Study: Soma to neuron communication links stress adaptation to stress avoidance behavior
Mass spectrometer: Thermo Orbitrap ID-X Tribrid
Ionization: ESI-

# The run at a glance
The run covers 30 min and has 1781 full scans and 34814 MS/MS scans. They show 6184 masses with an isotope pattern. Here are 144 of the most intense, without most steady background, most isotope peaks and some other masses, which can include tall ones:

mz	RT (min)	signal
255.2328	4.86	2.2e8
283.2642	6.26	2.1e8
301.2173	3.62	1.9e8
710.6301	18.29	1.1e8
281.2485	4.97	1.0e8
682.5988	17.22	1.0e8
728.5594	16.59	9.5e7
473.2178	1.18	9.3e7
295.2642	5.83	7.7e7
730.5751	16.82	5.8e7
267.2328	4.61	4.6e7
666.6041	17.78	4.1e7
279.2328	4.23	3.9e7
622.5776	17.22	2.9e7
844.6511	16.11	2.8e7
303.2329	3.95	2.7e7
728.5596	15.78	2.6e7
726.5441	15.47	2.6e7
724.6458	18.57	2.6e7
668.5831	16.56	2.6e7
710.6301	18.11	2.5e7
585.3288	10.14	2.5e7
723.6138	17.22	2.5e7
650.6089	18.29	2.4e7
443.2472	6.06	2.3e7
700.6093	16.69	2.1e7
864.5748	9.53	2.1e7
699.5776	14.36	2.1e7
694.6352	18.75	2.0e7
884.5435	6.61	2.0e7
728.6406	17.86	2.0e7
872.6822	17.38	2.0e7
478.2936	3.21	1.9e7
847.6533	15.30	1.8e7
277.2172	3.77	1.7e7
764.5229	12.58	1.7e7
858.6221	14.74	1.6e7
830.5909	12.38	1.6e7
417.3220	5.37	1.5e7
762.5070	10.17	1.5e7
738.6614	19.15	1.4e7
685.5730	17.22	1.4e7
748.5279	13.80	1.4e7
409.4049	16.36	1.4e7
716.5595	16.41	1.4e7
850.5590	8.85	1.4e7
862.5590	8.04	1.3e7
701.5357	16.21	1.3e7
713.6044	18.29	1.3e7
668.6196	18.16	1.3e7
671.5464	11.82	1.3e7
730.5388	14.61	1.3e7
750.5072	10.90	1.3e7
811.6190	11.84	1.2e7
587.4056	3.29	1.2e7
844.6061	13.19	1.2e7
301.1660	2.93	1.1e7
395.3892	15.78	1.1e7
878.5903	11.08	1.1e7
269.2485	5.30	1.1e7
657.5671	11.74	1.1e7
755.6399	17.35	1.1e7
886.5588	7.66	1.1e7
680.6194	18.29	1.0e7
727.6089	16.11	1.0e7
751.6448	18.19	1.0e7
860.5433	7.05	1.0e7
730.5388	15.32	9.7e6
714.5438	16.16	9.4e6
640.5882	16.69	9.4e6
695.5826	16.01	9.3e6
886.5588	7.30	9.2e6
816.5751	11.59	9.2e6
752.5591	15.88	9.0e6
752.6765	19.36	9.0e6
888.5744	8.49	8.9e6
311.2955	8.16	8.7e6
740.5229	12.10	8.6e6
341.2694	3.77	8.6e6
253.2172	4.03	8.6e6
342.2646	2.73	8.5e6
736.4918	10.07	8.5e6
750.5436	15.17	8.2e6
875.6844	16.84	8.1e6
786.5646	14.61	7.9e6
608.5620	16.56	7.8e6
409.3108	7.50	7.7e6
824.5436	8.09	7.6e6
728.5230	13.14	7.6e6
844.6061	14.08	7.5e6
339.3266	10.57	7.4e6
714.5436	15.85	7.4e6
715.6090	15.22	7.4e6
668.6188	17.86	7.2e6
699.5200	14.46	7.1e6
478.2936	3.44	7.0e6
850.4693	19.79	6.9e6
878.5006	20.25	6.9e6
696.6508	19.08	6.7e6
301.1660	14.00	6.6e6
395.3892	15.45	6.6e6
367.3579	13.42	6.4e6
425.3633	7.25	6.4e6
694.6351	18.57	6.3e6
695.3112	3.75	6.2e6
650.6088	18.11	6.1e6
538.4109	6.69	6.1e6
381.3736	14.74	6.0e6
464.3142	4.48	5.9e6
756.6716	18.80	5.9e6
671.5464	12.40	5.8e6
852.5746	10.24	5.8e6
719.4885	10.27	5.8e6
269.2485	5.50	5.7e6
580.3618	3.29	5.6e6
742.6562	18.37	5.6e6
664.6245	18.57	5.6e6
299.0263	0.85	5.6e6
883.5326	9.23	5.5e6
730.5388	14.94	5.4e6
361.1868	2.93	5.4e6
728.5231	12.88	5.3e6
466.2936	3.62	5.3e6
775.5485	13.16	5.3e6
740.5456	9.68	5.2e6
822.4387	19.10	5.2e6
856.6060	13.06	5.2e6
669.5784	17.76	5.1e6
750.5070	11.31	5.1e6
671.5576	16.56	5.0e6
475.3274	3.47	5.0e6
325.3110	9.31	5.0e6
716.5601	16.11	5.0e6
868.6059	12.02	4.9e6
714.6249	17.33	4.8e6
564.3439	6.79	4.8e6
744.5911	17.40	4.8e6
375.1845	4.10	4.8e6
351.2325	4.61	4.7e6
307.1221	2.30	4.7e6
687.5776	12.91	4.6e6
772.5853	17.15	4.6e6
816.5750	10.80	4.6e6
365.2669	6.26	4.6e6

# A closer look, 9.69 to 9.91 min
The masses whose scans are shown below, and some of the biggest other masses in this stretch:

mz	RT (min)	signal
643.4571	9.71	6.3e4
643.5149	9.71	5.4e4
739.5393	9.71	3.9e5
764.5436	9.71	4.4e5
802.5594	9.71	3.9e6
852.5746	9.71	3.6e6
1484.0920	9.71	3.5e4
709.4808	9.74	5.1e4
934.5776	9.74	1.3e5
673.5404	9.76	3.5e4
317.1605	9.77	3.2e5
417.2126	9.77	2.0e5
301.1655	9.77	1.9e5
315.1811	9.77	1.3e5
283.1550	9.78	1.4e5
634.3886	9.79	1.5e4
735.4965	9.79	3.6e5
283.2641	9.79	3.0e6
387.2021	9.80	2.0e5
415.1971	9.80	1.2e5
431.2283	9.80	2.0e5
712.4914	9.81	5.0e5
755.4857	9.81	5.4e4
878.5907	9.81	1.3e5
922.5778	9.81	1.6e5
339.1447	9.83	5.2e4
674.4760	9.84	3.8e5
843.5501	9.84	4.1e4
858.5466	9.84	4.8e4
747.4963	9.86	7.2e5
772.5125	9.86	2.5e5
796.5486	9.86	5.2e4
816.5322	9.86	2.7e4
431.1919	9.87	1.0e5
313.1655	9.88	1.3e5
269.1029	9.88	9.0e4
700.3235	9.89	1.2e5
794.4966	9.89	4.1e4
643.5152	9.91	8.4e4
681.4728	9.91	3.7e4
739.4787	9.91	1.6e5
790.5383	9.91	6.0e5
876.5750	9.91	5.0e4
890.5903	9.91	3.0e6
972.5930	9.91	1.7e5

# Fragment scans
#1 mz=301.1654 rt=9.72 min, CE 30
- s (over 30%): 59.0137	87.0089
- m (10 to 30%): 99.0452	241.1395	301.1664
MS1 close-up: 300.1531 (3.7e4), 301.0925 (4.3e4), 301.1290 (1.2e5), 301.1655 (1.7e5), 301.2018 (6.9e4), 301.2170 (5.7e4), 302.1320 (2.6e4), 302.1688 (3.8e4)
The ion is C15H25O6-.
Peak formulas, by exact mass:
  301.1664 C15H25O6- precursor
  99.0452 C5H7O2-
  87.0089 C3H3O3-
  59.0137 C2H3O2-

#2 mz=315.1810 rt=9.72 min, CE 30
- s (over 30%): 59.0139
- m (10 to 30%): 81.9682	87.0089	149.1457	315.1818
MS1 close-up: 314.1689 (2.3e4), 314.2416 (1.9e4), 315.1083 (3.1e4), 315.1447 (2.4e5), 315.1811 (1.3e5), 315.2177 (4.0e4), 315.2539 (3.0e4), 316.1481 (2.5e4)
The ion is C16H27O6-.
Peak formulas, by exact mass:
  315.1818 C16H27O6- precursor
  87.0089 C3H3O3-
  59.0139 C2H3O2-

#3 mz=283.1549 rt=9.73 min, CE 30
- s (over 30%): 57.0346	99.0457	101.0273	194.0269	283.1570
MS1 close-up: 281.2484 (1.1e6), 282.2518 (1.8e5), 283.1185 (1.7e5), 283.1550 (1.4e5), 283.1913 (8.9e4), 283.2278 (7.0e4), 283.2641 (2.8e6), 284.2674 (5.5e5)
The ion is C15H23O5-.
Peak formulas, by exact mass:
  283.1570 C15H23O5- precursor
  99.0457 C5H7O2-
  57.0346 C3H5O-

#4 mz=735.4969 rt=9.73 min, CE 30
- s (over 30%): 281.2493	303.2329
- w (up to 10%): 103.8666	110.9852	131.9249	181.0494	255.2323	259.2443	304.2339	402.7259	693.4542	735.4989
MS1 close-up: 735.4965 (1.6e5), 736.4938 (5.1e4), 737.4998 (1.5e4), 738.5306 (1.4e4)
C42H72O8P-; most likely C42H73O8P as [M-H]-. No structure assigned.
Possible structures for C42H73O8P [M-H]- (probability):
  CCC=CCC=CCC=CCC=CCCCCCCC(=O)OC(COC(=O)CCCCCCCC=CCCCCCCCC)COP(=O)(O)OC, p=47%
  CCC=CCC=CCC=CCC=CCCCCC(=O)OC(COC(=O)CCCCCCCCCC=CCCCCCCCC)COP(=O)(O)OC, p=3%
  none of these, p=50%
Peak formulas, by exact mass:
  735.4989 C42H72O8P- precursor
  303.2329 C20H31O2-
  281.2493 C18H33O2-
  255.2323 C16H31O2-
  110.9852 CH4O4P-

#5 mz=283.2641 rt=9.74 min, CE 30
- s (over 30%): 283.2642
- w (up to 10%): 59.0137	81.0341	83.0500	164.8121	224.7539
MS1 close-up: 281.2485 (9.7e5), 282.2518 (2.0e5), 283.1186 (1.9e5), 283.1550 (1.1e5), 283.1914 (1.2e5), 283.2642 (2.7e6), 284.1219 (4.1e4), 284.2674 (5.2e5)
The ion is C18H35O2-. Possibly formed in the source.
Peak formulas, by exact mass:
  283.2642 C18H35O2- precursor
  83.0500 C5H7O-
  81.0341 C5H5O-
  59.0137 C2H3O2-

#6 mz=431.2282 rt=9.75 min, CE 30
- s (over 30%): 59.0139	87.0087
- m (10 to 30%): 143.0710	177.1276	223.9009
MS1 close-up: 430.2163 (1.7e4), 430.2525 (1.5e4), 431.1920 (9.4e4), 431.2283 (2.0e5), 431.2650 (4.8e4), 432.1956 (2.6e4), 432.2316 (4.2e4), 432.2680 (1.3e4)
The ion is C21H35O9-.
Peak formulas, by exact mass:
  177.1276 C12H17O-
  143.0710 C7H11O3-
  87.0087 C3H3O3-
  59.0139 C2H3O2-

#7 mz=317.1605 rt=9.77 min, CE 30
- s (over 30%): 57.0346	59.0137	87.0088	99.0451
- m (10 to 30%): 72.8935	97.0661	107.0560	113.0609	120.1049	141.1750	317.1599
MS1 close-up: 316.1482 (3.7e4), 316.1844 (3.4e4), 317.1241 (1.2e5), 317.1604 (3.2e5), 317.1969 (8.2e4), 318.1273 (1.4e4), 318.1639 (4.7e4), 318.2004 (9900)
The ion is C15H25O7-.
Peak formulas, by exact mass:
  317.1599 C15H25O7- precursor
  113.0609 C6H9O2-
  99.0451 C5H7O2-
  97.0661 C6H9O-
  87.0088 C3H3O3-
  59.0137 C2H3O2-
  57.0346 C3H5O-

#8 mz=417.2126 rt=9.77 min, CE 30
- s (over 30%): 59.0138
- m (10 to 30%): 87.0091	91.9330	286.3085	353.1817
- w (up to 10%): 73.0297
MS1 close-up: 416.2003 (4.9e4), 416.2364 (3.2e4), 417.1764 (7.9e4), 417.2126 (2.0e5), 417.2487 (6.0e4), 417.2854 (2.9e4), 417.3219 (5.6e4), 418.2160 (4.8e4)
The ion is C20H33O9-.
Peak formulas, by exact mass:
  353.1817 C15H29O9- loss of C5H4
  87.0091 C3H3O3-
  73.0297 C3H5O2-
  59.0138 C2H3O2-

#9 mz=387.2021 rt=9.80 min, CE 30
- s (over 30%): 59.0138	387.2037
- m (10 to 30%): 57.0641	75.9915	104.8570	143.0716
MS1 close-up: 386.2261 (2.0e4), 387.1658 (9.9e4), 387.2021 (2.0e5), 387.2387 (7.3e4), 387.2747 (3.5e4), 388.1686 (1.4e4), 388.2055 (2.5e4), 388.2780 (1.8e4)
Best ion formula, uncertain: C19H31O8-. The spectrum may be mixed.
Peak formulas, by exact mass:
  387.2037 C19H31O8- precursor
  143.0716 C7H11O3-
  59.0138 C2H3O2-

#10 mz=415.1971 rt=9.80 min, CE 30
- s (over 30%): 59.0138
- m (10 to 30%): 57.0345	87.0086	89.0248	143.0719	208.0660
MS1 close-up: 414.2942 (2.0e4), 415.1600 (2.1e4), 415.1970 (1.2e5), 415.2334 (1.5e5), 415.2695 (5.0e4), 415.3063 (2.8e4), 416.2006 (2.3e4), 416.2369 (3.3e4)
Best ion formula, uncertain: C20H31O9-. The spectrum may be mixed.
Peak formulas, by exact mass:
  143.0719 C7H11O3-
  89.0248 C3H5O3-
  87.0086 C3H3O3-
  59.0138 C2H3O2-
  57.0345 C3H5O-

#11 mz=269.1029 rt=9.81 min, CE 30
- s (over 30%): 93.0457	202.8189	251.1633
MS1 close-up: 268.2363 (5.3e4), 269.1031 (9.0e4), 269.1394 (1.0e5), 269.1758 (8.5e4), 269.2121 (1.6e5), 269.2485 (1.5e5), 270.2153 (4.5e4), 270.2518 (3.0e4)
Best ion formula, uncertain: C13H17O6-. A better scan would help confirm this. The spectrum may be mixed.

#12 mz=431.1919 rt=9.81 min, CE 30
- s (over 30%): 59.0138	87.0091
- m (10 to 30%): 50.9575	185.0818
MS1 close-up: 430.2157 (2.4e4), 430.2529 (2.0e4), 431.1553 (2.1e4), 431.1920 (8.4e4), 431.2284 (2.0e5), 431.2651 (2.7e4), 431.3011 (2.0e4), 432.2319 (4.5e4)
Best ion formula, uncertain: C20H31O10-. The spectrum may be mixed.
Peak formulas, by exact mass:
  185.0818 C9H13O4-
  87.0091 C3H3O3-
  59.0138 C2H3O2-

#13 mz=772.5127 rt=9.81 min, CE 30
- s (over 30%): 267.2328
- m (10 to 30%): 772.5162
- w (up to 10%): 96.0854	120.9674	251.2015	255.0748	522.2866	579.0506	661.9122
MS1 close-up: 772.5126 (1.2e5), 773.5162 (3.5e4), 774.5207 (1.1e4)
Best ion formula, uncertain: C41H75NO10P-. A better scan would help confirm this.
Peak formulas, by exact mass:
  772.5162 C41H75NO10P- precursor
  267.2328 C17H31O2-
  251.2015 C16H27O2-

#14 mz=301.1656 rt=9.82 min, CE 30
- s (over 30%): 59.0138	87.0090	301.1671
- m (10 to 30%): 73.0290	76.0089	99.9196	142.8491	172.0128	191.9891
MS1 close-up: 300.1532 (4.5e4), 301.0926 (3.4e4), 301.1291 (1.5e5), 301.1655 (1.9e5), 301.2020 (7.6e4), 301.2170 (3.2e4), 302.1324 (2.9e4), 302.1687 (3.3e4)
The ion is C15H25O6-. A better scan would help confirm this. The spectrum may be mixed.
Peak formulas, by exact mass:
  301.1671 C15H25O6- precursor
  87.0090 C3H3O3-
  73.0290 C3H5O2-
  59.0138 C2H3O2-

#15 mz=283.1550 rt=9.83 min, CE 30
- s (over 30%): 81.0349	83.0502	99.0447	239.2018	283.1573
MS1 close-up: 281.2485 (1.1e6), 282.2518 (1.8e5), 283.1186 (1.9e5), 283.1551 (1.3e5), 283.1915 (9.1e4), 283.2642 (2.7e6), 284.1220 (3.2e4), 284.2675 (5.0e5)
Best ion formula, uncertain: C15H23O5-. The spectrum may be mixed.
Peak formulas, by exact mass:
  283.1573 C15H23O5- precursor
  99.0447 C5H7O2-
  83.0502 C5H7O-
  81.0349 C5H5O-

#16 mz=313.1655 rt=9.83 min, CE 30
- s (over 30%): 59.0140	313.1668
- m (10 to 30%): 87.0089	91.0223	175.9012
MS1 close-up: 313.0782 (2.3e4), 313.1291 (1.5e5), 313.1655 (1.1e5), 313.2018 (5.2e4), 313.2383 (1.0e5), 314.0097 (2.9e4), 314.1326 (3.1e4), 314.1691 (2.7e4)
Best ion formula, uncertain: C16H25O6-. The spectrum may be mixed.
Peak formulas, by exact mass:
  313.1668 C16H25O6- precursor
  87.0089 C3H3O3-
  59.0140 C2H3O2-

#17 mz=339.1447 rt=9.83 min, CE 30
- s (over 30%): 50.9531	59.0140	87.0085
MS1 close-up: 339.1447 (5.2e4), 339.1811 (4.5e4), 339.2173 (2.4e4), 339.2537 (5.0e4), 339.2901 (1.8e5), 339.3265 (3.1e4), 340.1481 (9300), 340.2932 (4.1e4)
The ion is C17H23O7-.
Peak formulas, by exact mass:
  87.0085 C3H3O3-
  59.0140 C2H3O2-

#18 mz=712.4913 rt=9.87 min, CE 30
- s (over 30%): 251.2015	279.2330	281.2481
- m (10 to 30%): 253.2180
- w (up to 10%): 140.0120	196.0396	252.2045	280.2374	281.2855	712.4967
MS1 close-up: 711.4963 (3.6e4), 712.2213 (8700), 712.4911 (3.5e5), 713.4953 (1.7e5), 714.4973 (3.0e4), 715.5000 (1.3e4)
PE 34:3, C39H72NO8P, [M-H]-; phosphatidylethanolamine by its class-specific fragments.
Peak formulas, by exact mass:
  712.4967 C39H71NO8P- precursor
  281.2481 C18H33O2-
  279.2330 C18H31O2-
  253.2180 C16H29O2-
  251.2015 C16H27O2-
  140.0120 C2H7NO4P-

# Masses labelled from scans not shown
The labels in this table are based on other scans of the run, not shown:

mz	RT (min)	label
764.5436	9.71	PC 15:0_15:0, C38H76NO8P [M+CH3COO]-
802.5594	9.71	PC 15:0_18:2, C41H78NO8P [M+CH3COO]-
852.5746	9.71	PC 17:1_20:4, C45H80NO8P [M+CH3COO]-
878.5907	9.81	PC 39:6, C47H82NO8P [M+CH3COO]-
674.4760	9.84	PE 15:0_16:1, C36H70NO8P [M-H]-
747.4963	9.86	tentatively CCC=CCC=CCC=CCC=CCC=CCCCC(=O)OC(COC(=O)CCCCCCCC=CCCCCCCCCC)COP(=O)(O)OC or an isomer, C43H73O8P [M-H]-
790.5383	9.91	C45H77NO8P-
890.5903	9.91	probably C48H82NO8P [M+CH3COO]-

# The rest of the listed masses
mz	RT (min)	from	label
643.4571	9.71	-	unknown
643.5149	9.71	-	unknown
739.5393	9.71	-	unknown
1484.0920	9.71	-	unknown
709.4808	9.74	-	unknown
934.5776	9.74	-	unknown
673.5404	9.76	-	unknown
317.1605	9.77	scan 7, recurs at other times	C15H25O7- (perhaps background, or a peak's tail)
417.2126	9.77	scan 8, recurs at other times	C20H33O9- (perhaps background, or a peak's tail)
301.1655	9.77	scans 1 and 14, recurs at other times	C15H25O6- (perhaps background, or a peak's tail)
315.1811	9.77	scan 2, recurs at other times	C16H27O6- (perhaps background, or a peak's tail)
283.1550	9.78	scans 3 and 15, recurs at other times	C15H23O5- (perhaps background, or a peak's tail)
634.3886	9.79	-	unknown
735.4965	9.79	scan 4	probably C42H73O8P [M-H]-
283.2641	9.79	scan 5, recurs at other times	C18H35O2- (perhaps background, or a peak's tail)
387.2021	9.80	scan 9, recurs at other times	tentatively C19H31O8- (the spectrum may be mixed) (perhaps background, or a peak's tail)
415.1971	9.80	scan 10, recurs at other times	tentatively C20H31O9- (the spectrum may be mixed) (perhaps background, or a peak's tail)
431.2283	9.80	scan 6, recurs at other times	C21H35O9- (perhaps background, or a peak's tail)
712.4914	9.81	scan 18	PE 34:3, C39H72NO8P [M-H]-
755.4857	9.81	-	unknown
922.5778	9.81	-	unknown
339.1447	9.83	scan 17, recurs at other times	C17H23O7- (perhaps background, or a peak's tail)
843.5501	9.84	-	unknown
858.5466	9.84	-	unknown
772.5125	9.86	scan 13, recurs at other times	tentatively C41H75NO10P- (perhaps background, or a peak's tail)
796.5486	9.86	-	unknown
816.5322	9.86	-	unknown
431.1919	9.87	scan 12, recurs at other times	tentatively C20H31O10- (the spectrum may be mixed) (perhaps background, or a peak's tail)
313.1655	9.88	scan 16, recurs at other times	tentatively C16H25O6- (the spectrum may be mixed) (perhaps background, or a peak's tail)
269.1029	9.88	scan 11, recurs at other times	tentatively C13H17O6- (the spectrum may be mixed) (perhaps background, or a peak's tail)
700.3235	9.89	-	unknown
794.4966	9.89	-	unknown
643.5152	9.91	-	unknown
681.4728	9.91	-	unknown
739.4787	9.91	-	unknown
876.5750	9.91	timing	probably [M+HCOO]- of the molecule that gives 890.5903 (C48H82NO8P)
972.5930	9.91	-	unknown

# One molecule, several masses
- At 9.91 min, 2 masses probably come from one molecule, C48H82NO8P: 890.5903 [M+CH3COO]- and 876.5750 [M+HCOO]-.